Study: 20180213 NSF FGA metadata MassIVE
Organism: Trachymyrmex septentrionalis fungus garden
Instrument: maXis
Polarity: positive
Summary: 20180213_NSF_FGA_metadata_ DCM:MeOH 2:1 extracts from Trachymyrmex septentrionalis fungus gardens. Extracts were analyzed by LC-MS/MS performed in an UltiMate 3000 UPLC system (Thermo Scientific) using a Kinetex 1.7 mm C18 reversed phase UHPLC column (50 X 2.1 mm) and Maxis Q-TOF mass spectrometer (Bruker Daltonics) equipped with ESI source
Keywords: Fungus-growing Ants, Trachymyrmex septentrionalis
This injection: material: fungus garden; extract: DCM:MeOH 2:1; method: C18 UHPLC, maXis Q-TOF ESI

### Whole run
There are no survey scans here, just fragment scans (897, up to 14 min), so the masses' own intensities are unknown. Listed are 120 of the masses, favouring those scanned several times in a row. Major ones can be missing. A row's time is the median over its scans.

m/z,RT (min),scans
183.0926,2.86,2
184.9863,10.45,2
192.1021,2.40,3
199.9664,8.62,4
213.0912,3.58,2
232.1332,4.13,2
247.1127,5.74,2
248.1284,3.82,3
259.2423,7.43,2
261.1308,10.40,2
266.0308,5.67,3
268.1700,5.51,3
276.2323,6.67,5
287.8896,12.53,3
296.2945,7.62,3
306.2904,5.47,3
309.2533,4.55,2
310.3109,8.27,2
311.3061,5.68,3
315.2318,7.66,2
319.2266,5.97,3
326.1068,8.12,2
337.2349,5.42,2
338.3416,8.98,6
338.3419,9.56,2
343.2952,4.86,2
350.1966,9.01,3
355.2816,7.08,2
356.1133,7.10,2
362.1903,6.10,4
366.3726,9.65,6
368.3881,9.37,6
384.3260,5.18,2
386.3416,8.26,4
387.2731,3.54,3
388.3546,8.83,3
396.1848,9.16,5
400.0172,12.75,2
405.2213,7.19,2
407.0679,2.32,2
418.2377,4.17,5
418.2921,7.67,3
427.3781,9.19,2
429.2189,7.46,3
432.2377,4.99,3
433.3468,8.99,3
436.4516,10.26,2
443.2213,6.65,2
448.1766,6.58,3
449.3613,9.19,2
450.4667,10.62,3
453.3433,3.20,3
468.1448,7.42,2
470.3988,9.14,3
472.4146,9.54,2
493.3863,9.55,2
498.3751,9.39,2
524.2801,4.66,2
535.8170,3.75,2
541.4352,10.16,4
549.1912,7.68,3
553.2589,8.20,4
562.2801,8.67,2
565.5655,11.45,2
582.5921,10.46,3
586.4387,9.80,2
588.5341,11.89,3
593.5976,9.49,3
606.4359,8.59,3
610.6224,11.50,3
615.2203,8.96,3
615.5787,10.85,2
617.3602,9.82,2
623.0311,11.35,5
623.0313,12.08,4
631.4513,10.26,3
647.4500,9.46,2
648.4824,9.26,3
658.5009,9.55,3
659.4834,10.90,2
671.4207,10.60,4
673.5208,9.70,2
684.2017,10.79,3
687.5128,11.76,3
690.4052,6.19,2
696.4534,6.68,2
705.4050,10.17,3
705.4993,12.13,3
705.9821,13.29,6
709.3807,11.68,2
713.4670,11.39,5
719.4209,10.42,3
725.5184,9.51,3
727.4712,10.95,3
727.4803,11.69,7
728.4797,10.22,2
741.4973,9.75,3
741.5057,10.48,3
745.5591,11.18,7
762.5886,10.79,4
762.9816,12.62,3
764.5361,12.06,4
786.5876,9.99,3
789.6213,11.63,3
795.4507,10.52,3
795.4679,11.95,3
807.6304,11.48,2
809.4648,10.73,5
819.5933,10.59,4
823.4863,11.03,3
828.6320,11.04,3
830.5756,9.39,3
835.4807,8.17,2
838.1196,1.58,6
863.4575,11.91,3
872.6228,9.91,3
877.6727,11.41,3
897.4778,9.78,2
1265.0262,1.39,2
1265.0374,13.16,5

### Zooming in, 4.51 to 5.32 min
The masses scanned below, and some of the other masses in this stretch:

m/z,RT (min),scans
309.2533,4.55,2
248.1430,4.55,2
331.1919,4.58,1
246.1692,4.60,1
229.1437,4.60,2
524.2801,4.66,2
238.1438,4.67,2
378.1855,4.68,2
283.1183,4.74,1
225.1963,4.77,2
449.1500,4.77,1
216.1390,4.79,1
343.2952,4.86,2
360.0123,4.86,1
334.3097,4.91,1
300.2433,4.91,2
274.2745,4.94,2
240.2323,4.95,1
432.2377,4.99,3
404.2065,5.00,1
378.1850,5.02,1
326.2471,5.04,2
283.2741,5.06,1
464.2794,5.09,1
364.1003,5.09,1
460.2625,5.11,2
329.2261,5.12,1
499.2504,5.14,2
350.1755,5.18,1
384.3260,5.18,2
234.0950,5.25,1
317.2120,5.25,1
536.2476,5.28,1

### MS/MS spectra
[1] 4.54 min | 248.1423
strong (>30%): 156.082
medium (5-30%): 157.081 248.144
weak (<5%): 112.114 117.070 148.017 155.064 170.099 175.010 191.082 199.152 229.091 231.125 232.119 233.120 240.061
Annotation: Tentative composition C18H18N+.

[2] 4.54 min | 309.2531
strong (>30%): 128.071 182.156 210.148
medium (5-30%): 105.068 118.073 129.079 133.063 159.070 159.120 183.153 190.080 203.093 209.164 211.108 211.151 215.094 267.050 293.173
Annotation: Ion C18H33N2O2+, likely [M+H]+ of C18H32N2O2; structure open.

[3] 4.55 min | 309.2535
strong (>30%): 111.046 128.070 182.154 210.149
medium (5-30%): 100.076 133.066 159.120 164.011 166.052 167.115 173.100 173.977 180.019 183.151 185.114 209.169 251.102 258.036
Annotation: Ion C18H33N2O2+, likely [M+H]+ of C18H32N2O2; structure open.
Peak formulas, by exact mass:
  100.076 C5H10NO+
  128.070 C6H10NO2+
  182.154 C11H20NO+
  210.149 C12H20NO2+ (loss of C6H13N)

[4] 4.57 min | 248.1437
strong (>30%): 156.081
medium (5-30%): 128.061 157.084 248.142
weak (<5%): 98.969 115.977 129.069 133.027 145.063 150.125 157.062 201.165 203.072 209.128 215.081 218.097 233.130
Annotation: Ion C18H18N+, likely [M+H]+ of C18H17N; structure open. This scan alone may not settle the call.
Peak formulas, by exact mass:
  129.069 C10H9+
  156.081 C11H10N+ (loss of C7H8)
  248.142 C18H18N+ (precursor)

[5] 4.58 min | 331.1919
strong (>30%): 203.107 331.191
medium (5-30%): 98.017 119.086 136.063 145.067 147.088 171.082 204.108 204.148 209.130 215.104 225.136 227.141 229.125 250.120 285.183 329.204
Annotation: Ion C20H27O4+, likely [M+H]+ of C20H26O4; structure open.
Peak formulas, by exact mass:
  119.086 C9H11+
  203.107 C13H15O2+
  209.130 C16H17+
  227.141 C16H19O+
  285.183 C19H25O2+ (loss of CH2O2)
  331.191 C20H27O4+ (precursor)

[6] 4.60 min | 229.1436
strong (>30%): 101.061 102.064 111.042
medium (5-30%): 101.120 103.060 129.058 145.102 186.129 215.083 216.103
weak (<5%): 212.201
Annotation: Tentative composition C12H21O4+. This ion alone may not settle the call. Much of the strong signal is not assigned to this ion.

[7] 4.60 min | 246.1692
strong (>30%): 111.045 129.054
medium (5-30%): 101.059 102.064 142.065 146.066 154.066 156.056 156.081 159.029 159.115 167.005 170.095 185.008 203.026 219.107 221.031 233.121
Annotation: Tentative composition C12H24NO4+.
Peak formulas, by exact mass:
  101.059 C5H9O2+
  111.045 C6H7O2+
  129.054 C6H9O3+

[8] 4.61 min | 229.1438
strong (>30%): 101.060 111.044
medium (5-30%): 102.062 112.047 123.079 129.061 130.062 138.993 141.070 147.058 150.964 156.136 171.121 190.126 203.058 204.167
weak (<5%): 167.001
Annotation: Ion formula C12H21O4+; adduct and structure open. This scan alone may not settle the call.
Peak formulas, by exact mass:
  101.060 C5H9O2+
  111.044 C6H7O2+
  141.070 C11H9+
Chance of each structure for C12H20O4 [M+H]+:
  1,8-dioxacyclotetradecane-2,7-dione, O=C1CCCCC(=O)OCCCCCCO1 (32%)
  C=CCCCCOC(=O)CCCCC(=O)O (in silico) (5%)
  6-cyclohexyloxy-6-oxohexanoic acid, O=C(O)CCCCC(=O)OC1CCCCC1 (3%)
  something else (60%)

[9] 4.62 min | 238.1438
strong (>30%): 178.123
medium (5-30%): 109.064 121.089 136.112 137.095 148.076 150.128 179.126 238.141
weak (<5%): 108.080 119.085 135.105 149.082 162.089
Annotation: Ion C13H20NO3+, likely [M+H]+ of C13H19NO3; structure open.
Peak formulas, by exact mass:
  109.064 C7H9O+
  136.112 C9H14N+
  137.095 C9H13O+
  148.076 C9H10NO+ (loss of C4H10O2)
  150.128 C10H16N+ (loss of C3H4O3)
  178.123 C11H16NO+ (loss of C2H4O2)
  238.141 C13H20NO3+ (precursor)

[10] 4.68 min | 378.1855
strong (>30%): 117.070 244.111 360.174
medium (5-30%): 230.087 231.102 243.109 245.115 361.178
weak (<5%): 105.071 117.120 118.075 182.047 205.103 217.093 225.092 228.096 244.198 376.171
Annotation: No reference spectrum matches. Candidate ion formulas, none certain: C19H28N3O3S+, score 0.09. Losses from the precursor: H2O to 360.174. Low-mass fragments fit 117.070 C9H9+.

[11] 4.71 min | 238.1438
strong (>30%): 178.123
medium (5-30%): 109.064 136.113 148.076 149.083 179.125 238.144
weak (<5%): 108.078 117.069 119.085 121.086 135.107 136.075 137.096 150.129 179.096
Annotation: Ion C13H20NO3+, likely [M+H]+ of C13H19NO3; structure open.
Peak formulas, by exact mass:
  109.064 C7H9O+
  137.096 C9H13O+
  148.076 C9H10NO+ (loss of C4H10O2)
  178.123 C11H16NO+ (loss of C2H4O2)
  238.144 C13H20NO3+ (precursor)

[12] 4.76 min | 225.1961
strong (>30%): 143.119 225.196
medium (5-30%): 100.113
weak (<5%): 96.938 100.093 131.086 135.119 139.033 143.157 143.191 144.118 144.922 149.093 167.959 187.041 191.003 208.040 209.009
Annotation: Ion formula C13H25N2O+; adduct and structure open. This scan alone may not settle the call.

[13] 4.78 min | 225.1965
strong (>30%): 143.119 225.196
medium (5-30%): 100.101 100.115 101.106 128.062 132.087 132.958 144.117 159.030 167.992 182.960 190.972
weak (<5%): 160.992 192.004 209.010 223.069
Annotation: Tentatively Dicyclohexylurea, O=C(NC1CCCCC1)NC1CCCCC1 (C13H24N2O, [M+H]+). This scan alone may not settle the call.
Peak formulas, by exact mass:
  143.119 C7H15N2O+ (loss of C6H10)
  225.196 C13H25N2O+ (precursor)
Chance of each structure for C13H24N2O [M+H]+:
  Dicyclohexylurea, O=C(NC1CCCCC1)NC1CCCCC1 (64%)
  something else (36%)

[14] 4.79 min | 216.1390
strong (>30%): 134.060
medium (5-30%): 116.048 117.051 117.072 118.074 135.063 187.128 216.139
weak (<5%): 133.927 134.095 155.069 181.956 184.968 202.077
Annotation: Ion C14H18NO+, likely [M+H]+ of C14H17NO; structure open. This scan alone may not settle the call.
Peak formulas, by exact mass:
  116.048 C8H6N+
  134.060 C8H8NO+ (loss of C6H10)
  216.139 C14H18NO+ (precursor)

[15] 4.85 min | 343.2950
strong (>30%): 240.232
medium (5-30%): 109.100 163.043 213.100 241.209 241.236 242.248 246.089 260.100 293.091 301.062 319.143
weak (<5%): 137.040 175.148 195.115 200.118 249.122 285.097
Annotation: Ion formula C19H39N2O3+; adduct and structure open. Class: Carboxylic acids and derivatives.
Peak formulas, by exact mass:
  109.100 C8H13+
  175.148 C13H19+
  240.232 C15H30NO+
  242.248 C15H32NO+

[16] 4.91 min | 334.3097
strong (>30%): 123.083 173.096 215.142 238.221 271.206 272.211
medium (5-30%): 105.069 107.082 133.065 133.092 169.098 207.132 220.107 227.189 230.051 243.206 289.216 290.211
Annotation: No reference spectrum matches. No confident formula.

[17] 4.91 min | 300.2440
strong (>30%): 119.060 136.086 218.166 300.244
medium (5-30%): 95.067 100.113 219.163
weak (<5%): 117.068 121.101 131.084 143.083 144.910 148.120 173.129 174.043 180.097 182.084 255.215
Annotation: Tentatively 1,2-dicyclohexyl-3-phenylguanidine, c1ccc(NC(=NC2CCCCC2)NC2CCCCC2)cc1 (C19H29N3, [M+H]+).
Peak formulas, by exact mass:
  100.113 C6H14N+
  119.060 C7H7N2+
  121.101 C9H13+
  131.084 C10H11+
  136.086 C7H10N3+
  218.166 C13H20N3+ (loss of C6H10)
  300.244 C19H30N3+ (precursor)
Chance of each structure for C19H29N3 [M+H]+:
  1,2-dicyclohexyl-3-phenylguanidine, c1ccc(NC(=NC2CCCCC2)NC2CCCCC2)cc1 (69%)
  something else (31%)

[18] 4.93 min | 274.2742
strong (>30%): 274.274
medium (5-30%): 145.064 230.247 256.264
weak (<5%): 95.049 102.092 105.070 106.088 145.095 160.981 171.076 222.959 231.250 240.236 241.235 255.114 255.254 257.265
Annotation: Ion C16H36NO2+, likely [M+H]+ of C16H35NO2; structure open.
Peak formulas, by exact mass:
  102.092 C5H12NO+
  230.247 C14H32NO+ (loss of C2H4O)
  256.264 C16H34NO+ (loss of H2O)
  274.274 C16H36NO2+ (precursor)
Chance of each structure:
  Lauryldiethanolamine, CCCCCCCCCCCCN(CCO)CCO as [M+H]+ (6%)
  Palmitic acid, CCCCCCCCCCCCCCCC(=O)O as [M+NH4]+ (5%)
  something else (89%)

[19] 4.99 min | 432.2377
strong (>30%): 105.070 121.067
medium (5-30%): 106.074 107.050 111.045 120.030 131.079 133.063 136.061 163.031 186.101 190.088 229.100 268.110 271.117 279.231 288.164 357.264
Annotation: Ion formula C24H34NO6+; adduct and structure open. This scan alone may not settle the call.
Peak formulas, by exact mass:
  105.070 C8H9+
  107.050 C7H7O+
  229.100 C18H13+
  271.117 C13H19O6+
  279.231 C18H31O2+

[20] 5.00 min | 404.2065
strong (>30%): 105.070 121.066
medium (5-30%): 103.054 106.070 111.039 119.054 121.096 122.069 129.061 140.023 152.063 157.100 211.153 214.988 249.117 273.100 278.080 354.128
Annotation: Tentative composition C22H30NO6+.
Peak formulas, by exact mass:
  103.054 C8H7+
  105.070 C8H9+
  121.066 C8H9O+
  157.100 C12H13+

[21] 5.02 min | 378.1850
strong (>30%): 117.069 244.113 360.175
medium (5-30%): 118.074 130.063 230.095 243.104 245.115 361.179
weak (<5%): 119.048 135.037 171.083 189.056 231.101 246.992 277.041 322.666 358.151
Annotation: Tentative composition C27H24NO+.
Peak formulas, by exact mass:
  117.069 C9H9+
  119.048 C8H7O+
  230.095 C17H12N+
  244.113 C18H14N+
  360.175 C27H22N+ (loss of H2O)

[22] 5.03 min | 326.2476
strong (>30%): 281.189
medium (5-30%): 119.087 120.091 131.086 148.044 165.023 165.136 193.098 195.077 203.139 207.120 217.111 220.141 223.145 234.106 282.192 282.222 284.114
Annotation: Tentative composition C22H32NO+.
Peak formulas, by exact mass:
  131.086 C10H11+
  281.189 C20H25O+ (loss of C2H7N)
  282.222 C20H28N+ (loss of C2H4O)

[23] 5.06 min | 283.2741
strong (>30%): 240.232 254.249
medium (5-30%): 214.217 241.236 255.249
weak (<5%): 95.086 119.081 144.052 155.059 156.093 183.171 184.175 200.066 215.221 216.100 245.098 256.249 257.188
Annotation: Ion C17H35N2O+, likely [M+H]+ of C17H34N2O; structure open. This scan alone may not settle the call.
Peak formulas, by exact mass:
  214.217 C13H28NO+ (loss of C4H7N)
  240.232 C15H30NO+ (loss of C2H5N)
  254.249 C16H32NO+ (loss of CH3N)
Chance of each structure for C17H34N2O [M+H]+:
  1-(1,4-diazepan-1-yl)dodecan-1-one, CCCCCCCCCCCC(=O)N1CCCNCC1 (18%)
  N-methyl-N-pyrrolidin-3-yldodecanamide, CCCCCCCCCCCC(=O)N(C)C1CCNC1 (4%)
  something else (78%)

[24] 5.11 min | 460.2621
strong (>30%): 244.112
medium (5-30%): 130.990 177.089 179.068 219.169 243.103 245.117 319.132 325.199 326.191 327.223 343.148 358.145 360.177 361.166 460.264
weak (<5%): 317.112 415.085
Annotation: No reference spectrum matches. Candidate ion formulas, none certain: C25H38N3O3S+, score 0.12.

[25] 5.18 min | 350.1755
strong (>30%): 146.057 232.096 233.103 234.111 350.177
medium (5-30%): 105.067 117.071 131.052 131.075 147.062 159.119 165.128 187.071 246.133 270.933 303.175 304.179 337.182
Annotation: Tentative composition C22H24NO3+. Much of the strong signal is not assigned to this ion.

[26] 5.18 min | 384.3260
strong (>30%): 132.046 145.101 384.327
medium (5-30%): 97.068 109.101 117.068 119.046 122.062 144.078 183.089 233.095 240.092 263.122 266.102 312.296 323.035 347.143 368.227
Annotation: Tentative composition C26H42NO+. Much of the strong signal is not assigned to this ion.

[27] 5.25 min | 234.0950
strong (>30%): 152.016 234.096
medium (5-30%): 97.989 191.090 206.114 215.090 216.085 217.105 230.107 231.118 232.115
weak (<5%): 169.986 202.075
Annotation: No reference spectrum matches. Candidate ion formulas, none certain: C13H16NOS+, score 0.19.

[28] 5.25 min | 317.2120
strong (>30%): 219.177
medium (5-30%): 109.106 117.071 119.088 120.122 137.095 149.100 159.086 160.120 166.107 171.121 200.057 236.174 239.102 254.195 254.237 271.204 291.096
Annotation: Ion formula C20H29O3+; adduct and structure open. This scan alone may not settle the call. Much of the strong signal is not assigned to this ion.

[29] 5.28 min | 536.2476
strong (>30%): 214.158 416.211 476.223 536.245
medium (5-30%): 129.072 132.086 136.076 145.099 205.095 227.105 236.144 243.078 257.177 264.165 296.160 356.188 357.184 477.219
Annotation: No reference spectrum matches. No confident formula. Losses from the precursor: C2H4O2 to 476.223.

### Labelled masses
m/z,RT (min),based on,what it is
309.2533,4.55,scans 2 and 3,probably C18H32N2O2 [M+H]+
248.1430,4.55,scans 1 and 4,probably C18H17N [M+H]+
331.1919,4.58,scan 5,probably C20H26O4 [M+H]+
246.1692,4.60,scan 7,tentatively C12H24NO4+
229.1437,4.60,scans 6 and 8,tentatively C12H21O4+ (the spectrum may be mixed)
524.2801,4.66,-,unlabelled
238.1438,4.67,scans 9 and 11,probably C13H19NO3 [M+H]+
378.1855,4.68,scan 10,unlabelled
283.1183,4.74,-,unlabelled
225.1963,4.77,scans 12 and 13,"tentatively Dicyclohexylurea, C13H24N2O [M+H]+, usually a lab contaminant"
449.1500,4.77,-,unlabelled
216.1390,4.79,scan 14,probably C14H17NO [M+H]+
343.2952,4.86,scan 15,C19H39N2O3+
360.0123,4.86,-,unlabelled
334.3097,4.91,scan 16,unlabelled
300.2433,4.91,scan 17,"tentatively 1,2-dicyclohexyl-3-phenylguanidine, C19H29N3 [M+H]+"
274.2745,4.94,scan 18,probably C16H35NO2 [M+H]+
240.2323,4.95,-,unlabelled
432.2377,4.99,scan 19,probably C24H34NO6+
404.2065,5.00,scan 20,tentatively C22H30NO6+
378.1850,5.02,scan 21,tentatively C27H24NO+
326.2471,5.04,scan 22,tentatively C22H32NO+
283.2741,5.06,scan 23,probably C17H34N2O [M+H]+
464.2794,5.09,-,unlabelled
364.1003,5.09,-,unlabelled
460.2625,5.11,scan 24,unlabelled
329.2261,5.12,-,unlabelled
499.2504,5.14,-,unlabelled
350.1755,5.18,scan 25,tentatively C22H24NO3+ (the spectrum may be mixed)
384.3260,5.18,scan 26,tentatively C26H42NO+ (the spectrum may be mixed)
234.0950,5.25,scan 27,unlabelled
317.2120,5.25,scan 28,probably C20H29O3+ (the spectrum may be mixed)
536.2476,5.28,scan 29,unlabelled